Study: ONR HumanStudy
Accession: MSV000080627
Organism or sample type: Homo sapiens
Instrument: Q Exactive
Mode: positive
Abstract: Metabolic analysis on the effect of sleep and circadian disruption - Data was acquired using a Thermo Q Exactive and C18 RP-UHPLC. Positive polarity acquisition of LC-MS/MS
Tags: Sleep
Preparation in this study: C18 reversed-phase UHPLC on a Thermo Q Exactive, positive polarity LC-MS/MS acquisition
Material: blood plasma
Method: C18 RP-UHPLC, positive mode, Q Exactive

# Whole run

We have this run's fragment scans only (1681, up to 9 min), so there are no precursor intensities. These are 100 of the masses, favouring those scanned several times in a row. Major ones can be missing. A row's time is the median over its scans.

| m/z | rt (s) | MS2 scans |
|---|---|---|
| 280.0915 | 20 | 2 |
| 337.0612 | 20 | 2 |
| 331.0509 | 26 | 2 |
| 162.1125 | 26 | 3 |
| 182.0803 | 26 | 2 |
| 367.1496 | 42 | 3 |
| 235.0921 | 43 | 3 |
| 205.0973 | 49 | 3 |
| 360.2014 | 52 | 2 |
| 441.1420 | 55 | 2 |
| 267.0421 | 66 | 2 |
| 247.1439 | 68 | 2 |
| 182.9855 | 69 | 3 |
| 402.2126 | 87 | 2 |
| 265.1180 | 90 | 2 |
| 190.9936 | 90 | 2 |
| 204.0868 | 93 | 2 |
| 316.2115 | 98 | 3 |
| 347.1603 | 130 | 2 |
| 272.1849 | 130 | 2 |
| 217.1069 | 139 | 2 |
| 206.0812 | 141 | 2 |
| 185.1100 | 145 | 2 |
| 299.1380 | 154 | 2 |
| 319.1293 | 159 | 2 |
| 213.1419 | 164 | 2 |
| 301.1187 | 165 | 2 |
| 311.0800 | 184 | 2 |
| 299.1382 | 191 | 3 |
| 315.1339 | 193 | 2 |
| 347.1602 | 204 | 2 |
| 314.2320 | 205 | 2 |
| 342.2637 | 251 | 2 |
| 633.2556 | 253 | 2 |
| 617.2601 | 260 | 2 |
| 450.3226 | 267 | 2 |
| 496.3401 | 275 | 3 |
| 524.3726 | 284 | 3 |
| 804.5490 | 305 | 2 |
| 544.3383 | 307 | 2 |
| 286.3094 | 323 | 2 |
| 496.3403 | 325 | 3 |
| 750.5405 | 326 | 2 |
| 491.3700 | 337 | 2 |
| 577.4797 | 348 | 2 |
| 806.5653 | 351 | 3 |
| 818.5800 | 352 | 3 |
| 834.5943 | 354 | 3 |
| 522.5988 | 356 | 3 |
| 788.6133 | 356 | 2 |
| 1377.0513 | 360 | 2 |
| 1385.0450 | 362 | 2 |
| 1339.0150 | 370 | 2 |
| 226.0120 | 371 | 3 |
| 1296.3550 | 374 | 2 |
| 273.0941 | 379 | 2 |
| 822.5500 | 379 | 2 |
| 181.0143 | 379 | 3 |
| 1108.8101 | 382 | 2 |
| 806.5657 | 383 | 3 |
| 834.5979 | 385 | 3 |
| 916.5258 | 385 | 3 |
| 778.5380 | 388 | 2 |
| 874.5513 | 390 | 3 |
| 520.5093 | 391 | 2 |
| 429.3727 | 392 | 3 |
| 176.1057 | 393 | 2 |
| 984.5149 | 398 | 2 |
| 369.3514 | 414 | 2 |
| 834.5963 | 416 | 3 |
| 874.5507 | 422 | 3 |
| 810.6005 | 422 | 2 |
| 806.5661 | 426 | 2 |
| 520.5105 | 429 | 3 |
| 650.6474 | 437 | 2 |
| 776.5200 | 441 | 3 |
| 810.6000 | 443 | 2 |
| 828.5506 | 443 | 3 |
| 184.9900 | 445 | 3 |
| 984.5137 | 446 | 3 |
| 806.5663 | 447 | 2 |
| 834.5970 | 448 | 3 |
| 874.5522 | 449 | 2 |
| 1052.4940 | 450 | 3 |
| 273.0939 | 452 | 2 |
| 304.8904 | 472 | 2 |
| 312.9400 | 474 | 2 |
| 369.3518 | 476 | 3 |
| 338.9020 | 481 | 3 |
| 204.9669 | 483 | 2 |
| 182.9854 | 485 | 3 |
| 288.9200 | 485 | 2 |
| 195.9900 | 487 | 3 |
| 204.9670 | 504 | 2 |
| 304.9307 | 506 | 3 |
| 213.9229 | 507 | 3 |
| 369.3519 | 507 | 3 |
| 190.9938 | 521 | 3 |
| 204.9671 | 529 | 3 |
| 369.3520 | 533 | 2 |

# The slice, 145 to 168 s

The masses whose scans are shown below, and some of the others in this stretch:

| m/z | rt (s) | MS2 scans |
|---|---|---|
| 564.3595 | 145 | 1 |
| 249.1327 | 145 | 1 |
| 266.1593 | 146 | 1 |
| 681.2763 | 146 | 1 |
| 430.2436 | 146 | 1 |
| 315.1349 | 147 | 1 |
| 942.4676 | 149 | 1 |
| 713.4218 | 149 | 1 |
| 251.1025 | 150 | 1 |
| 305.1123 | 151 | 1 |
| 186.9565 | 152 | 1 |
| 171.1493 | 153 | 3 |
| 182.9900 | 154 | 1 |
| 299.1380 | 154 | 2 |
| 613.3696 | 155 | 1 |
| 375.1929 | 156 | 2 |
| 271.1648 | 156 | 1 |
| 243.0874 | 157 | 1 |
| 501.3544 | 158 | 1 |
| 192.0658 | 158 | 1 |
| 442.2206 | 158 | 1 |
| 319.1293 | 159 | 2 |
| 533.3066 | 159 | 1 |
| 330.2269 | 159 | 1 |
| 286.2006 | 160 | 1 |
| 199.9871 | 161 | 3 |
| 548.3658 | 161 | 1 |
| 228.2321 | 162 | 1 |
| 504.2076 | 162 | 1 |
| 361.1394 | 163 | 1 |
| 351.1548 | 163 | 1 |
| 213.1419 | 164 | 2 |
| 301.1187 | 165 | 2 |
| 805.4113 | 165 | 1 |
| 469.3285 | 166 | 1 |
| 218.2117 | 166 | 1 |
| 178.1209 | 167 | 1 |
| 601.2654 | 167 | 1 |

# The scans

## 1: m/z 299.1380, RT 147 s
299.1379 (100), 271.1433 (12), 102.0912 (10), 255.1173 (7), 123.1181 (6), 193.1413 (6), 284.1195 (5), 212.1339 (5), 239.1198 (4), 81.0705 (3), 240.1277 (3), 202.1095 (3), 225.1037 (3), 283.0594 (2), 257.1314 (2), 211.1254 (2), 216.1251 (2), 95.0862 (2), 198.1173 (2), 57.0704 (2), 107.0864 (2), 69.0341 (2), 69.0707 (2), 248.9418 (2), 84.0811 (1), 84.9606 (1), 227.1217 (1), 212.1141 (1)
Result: Best ion formula, uncertain: C17H19N2O3+. A better scan would help confirm this.

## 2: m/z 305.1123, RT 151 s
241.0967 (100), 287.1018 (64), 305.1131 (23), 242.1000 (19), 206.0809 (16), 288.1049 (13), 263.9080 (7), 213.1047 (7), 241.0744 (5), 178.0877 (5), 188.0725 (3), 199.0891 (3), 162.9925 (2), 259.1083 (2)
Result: Ion C15H17N2O5+, likely [M+H]+ of C15H16N2O5; structure open. Confidence 0.82.
Fragment ions:
- 206.0809 = C11H12NO3+
- 241.0967 = C14H13N2O2+
- 287.1018 = C15H15N2O4+
- 305.1131 = C15H17N2O5+ precursor

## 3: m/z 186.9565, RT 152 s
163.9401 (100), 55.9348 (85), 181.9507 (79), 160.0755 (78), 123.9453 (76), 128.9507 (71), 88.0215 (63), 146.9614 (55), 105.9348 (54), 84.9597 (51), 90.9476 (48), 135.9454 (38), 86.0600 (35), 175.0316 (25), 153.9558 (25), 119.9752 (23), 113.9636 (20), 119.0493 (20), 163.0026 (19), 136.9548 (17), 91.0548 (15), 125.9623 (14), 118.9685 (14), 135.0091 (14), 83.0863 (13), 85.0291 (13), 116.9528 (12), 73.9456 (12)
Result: Likely inorganic or metal-containing ion. Confidence 0.80.

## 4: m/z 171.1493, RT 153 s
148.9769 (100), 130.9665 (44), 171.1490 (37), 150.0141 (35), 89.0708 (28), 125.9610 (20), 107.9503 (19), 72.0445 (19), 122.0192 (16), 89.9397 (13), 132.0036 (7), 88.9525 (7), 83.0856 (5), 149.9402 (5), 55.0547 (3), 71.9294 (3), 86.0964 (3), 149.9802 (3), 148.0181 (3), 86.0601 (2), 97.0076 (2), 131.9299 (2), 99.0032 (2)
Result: Best ion formula, uncertain: C9H19N2O+. Some main peaks are unassigned, so the spectrum may be mixed.

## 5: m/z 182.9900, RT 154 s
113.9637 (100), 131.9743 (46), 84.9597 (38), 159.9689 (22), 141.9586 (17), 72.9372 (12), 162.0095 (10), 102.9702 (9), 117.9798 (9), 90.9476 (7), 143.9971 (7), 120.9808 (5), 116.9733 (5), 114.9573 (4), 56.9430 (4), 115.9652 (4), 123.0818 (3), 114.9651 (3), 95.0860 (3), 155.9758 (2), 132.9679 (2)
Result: Likely inorganic or metal-containing ion. Confidence 0.80.

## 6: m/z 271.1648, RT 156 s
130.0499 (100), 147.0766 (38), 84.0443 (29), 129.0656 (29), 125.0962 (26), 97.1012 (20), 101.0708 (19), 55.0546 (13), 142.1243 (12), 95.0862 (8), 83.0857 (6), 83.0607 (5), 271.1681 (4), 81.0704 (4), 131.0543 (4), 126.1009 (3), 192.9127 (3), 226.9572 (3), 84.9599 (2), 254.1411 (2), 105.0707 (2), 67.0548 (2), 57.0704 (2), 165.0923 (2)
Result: Ion C13H23N2O4+, likely [M+H]+ of C13H22N2O4; structure open. Confidence 0.91. Likely class: Carboxylic acids and derivatives.
Fragment ions:
- 55.0546 = C4H7+
- 81.0704 = C6H9+
- 83.0607 = C4H7N2+
- 83.0857 = C6H11+
- 84.0443 = C4H6NO+
- 95.0862 = C7H11+
- 97.1012 = C7H13+
- 101.0708 = C4H9N2O+
- 125.0962 = C8H13O+
- 129.0656 = C5H9N2O2+
- 130.0499 = C5H8NO3+
- 147.0766 = C5H11N2O3+
- 271.1681 = C13H23N2O4+ precursor

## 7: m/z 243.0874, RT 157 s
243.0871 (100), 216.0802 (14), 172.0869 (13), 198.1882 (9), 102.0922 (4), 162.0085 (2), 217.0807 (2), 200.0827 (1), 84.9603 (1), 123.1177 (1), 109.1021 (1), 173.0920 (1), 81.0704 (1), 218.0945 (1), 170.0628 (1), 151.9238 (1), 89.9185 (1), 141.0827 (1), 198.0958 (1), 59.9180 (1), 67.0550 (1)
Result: Ion formula C12H11N4O2+; adduct and structure open. A better scan would help confirm this.

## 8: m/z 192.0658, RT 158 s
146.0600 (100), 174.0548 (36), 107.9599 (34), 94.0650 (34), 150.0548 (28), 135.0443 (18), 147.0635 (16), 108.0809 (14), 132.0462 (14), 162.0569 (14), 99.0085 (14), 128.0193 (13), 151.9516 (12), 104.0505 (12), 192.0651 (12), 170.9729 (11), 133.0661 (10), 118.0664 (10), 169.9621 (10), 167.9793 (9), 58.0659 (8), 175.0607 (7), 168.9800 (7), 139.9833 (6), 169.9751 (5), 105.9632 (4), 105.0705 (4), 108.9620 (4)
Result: Ion C10H10NO3+, likely [M+H]+ of C10H9NO3; structure open. Confidence 0.80.
Fragment ions:
- 94.0650 = C6H8N+
- 99.0085 = C4H3O3+
- 104.0505 = C7H6N+
- 108.0809 = C7H10N+
- 135.0443 = C8H7O2+
- 146.0600 = C9H8NO+
- 150.0548 = C8H8NO2+
- 174.0548 = C10H8NO2+
- 192.0651 = C10H10NO3+ precursor

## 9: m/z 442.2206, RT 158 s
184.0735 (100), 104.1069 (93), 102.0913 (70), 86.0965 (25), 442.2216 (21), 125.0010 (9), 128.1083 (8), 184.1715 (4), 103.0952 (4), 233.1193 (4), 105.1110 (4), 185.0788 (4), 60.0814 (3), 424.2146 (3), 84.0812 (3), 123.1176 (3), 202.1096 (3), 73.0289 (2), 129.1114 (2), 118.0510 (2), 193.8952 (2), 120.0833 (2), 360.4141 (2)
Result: Tentatively the lipid LPC 10:1;O2 (C18H36NO9P, [M+H]+). Confidence 0.58.
Fragment ions:
- 86.0965 = C5H12N+
- 102.0913 = C5H12NO+
- 104.1069 = C5H14NO+
- 184.0735 = C5H15NO4P+
- 442.2216 = C18H37NO9P+ precursor

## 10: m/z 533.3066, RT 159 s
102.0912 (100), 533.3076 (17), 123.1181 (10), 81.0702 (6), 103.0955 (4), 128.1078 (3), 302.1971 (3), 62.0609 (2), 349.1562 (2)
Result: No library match. Ranked ion formulas (unconfirmed): C25H45N2O10+ 0.11. Fragments with one fitting formula: 81.0702 C6H9+.

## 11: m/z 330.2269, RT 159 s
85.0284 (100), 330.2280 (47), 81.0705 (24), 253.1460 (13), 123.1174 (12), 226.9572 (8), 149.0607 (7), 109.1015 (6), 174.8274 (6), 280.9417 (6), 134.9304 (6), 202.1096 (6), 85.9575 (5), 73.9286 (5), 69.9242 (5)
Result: Ion formula C17H32NO5+; adduct and structure open. Confidence 1.00. Likely class: Fatty Acyls.
Fragment ions:
- 81.0705 = C6H9+
- 85.0284 = C4H5O2+
- 109.1015 = C8H13+
- 123.1174 = C9H15+
- 149.0607 = C9H9O2+
- 330.2280 = C17H32NO5+ precursor

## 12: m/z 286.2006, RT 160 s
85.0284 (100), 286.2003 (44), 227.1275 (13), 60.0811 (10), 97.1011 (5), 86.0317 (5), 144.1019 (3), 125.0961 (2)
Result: Ion formula C15H28NO4+; adduct and structure open. Confidence 1.00. Likely class: Fatty Acyls.
Fragment ions:
- 60.0811 = C3H10N+
- 85.0284 = C4H5O2+
- 97.1011 = C7H13+
- 227.1275 = C12H19O4+
- 286.2003 = C15H28NO4+ precursor

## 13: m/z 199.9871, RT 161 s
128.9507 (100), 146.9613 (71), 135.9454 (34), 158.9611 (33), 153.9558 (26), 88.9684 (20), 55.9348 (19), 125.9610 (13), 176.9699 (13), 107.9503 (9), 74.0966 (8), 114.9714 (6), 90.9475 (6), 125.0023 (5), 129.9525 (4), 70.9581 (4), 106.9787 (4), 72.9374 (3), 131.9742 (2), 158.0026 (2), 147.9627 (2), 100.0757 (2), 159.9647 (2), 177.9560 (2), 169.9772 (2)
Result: Likely inorganic or metal-containing ion. Confidence 0.80.

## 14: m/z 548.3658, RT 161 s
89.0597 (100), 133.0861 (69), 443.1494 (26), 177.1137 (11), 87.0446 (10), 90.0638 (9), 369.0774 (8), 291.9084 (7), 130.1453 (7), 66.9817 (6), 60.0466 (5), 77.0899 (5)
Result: Ion C24H54NO12+, likely [M+NH4]+ of C24H50O12; structure open. Confidence 0.90. Likely class: Organooxygen compounds.
Possible structures for C24H50O12 [M+NH4]+ (probability):
- OCCOCCOCCOCCOCCOCCCCOCCOCCOCCOCCOCCO (in silico) (9%)
- CCC(COCCOCCOCCO)(COCCOCCOCCO)COCCOCCOCCO (7%)
- CCOCCOCCOCCOCCOCCOCCOCCOCCOCCOCCOCCO (in silico) (3%)
- not listed (81%)
Fragment ions:
- 87.0446 = C4H7O2+
- 89.0597 = C4H9O2+
- 133.0861 = C6H13O3+
- 177.1137 = C11H15NO+•

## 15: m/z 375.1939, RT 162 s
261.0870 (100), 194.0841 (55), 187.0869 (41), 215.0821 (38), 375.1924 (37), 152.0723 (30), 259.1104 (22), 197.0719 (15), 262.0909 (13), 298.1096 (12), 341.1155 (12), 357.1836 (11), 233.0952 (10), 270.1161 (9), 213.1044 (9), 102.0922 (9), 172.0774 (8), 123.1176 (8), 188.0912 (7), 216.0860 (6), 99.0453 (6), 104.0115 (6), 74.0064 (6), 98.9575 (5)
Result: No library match. No confident formula. Losses from the precursor: H2O to 357.1836. Fragments with one fitting formula: 123.1176 C9H15+, 102.0922 C5H12NO+.

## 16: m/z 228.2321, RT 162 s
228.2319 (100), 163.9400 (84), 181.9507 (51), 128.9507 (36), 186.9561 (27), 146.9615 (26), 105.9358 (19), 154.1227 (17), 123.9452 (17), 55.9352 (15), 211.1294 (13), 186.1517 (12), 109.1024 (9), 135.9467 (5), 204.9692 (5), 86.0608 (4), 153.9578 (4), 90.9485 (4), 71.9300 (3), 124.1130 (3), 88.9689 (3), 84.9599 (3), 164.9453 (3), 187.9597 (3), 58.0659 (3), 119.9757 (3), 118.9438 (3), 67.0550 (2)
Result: Best ion formula, uncertain: C14H30NO+. A better scan would help confirm this. Some main peaks are unassigned, so the spectrum may be mixed.

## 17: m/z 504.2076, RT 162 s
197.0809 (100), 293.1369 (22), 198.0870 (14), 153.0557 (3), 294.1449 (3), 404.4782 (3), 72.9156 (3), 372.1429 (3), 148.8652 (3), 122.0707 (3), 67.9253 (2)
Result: Ion C22H34NO12+, likely [M+NH4]+ of C22H30O12; structure open. Confidence 0.98.
Fragment ions:
- 197.0809 = C10H13O4+
- 293.1369 = C16H21O5+

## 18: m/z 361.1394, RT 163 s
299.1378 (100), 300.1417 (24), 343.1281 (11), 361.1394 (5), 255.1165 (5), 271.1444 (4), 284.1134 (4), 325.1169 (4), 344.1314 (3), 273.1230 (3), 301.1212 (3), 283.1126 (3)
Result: Ion C18H21N2O6+, likely [M+H]+ of C18H20N2O6; structure open. A better scan would help confirm this. Confidence 0.89.
Possible structures for C18H20N2O6 [M+H]+ (probability):
- CC1=C(CCC(=O)O)C(=Cc2[nH]c(C=O)c(C)c2CCC(=O)O)NC1=O (in silico) (8%)
- Cc1c(-c2[nH]c(C=O)c(CCC(=O)O)c2C)[nH]c(C=O)c1CCC(=O)O (in silico) (3%)
- Cc1c(C=O)[nH]c(-c2[nH]c(C=O)c(C)c2CCC(=O)O)c1CCC(=O)O (in silico) (3%)
- not listed (86%)
Fragment ions:
- 271.1444 = C16H19N2O2+
- 299.1378 = C17H19N2O3+
- 343.1281 = C18H19N2O5+
- 361.1394 = C18H21N2O6+ precursor

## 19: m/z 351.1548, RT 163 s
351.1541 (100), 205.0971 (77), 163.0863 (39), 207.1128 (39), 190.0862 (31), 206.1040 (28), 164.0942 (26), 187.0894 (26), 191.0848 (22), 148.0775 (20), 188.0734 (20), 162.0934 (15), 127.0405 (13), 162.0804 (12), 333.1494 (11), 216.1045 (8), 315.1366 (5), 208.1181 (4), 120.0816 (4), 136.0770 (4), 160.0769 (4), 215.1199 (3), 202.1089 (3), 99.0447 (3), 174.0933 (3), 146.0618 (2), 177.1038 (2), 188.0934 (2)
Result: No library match. No confident formula. Losses from the precursor: C6H10O4 to 205.0971. Fragments with one fitting formula: 120.0816 C8H10N+.

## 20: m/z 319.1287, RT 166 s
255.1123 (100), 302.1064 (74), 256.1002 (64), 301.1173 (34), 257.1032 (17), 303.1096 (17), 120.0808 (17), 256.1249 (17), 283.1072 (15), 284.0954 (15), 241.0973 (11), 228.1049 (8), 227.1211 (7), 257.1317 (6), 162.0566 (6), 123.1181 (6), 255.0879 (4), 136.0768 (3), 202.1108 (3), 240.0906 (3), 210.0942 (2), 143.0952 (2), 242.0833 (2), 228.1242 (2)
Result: Ion C16H19N2O5+, likely [M+H]+ of C16H18N2O5; structure open.

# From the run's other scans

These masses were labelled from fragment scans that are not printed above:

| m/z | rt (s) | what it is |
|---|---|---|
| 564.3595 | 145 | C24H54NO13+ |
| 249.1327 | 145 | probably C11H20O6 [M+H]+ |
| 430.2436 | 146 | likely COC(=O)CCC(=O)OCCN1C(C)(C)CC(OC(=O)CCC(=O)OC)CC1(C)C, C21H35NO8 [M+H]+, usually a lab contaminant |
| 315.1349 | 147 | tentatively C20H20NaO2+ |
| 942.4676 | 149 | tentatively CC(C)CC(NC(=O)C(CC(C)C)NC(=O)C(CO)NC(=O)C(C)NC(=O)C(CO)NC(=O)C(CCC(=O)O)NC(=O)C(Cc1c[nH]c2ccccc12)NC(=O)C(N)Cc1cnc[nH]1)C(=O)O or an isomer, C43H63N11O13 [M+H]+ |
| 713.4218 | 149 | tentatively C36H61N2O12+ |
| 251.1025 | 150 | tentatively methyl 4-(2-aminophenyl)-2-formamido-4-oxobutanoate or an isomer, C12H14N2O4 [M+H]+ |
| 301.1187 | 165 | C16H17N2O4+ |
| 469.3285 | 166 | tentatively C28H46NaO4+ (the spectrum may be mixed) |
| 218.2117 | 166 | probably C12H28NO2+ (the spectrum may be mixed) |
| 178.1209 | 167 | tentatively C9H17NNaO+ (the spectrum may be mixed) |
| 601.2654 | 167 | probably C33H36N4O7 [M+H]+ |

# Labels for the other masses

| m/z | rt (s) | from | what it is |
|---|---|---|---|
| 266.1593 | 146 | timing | probably [M+NH4]+ of the molecule that gives 249.1327 (C11H20O6) |
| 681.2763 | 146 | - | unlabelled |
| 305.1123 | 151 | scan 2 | probably C15H16N2O5 [M+H]+ |
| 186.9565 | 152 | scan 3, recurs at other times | probably an inorganic or metal-containing ion (perhaps background, or a peak's tail) |
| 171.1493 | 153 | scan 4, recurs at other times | tentatively C9H19N2O+ (the spectrum may be mixed) (perhaps background, or a peak's tail) |
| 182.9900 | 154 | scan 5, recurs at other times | probably an inorganic or metal-containing ion (perhaps background, or a peak's tail) |
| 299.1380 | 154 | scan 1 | tentatively C17H19N2O3+ |
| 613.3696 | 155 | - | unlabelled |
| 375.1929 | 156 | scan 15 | unlabelled |
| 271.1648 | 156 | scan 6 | probably C13H22N2O4 [M+H]+ |
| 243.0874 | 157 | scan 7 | probably C12H11N4O2+ |
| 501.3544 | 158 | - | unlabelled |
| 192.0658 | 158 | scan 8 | probably C10H9NO3 [M+H]+ |
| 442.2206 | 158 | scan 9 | tentatively LPC 10:1;O2, C18H36NO9P [M+H]+ |
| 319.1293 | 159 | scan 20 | probably C16H18N2O5 [M+H]+ |
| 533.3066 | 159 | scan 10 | unlabelled |
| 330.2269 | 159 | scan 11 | C17H32NO5+ |
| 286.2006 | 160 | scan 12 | C15H28NO4+ |
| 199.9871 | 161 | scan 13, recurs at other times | probably an inorganic or metal-containing ion (perhaps background, or a peak's tail) |
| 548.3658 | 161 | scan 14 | probably C24H50O12 [M+NH4]+ |
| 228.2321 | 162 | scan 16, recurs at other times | tentatively C14H30NO+ (the spectrum may be mixed) (perhaps background, or a peak's tail) |
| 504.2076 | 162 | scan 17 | probably C22H30O12 [M+NH4]+ |
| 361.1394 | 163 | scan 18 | probably C18H20N2O6 [M+H]+ |
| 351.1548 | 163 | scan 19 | unlabelled |
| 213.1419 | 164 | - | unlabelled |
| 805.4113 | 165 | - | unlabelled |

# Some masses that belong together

- At 145 s, 2 masses probably come from one molecule, C11H20O6: 249.1327 [M+H]+ and 266.1593 [M+NH4]+.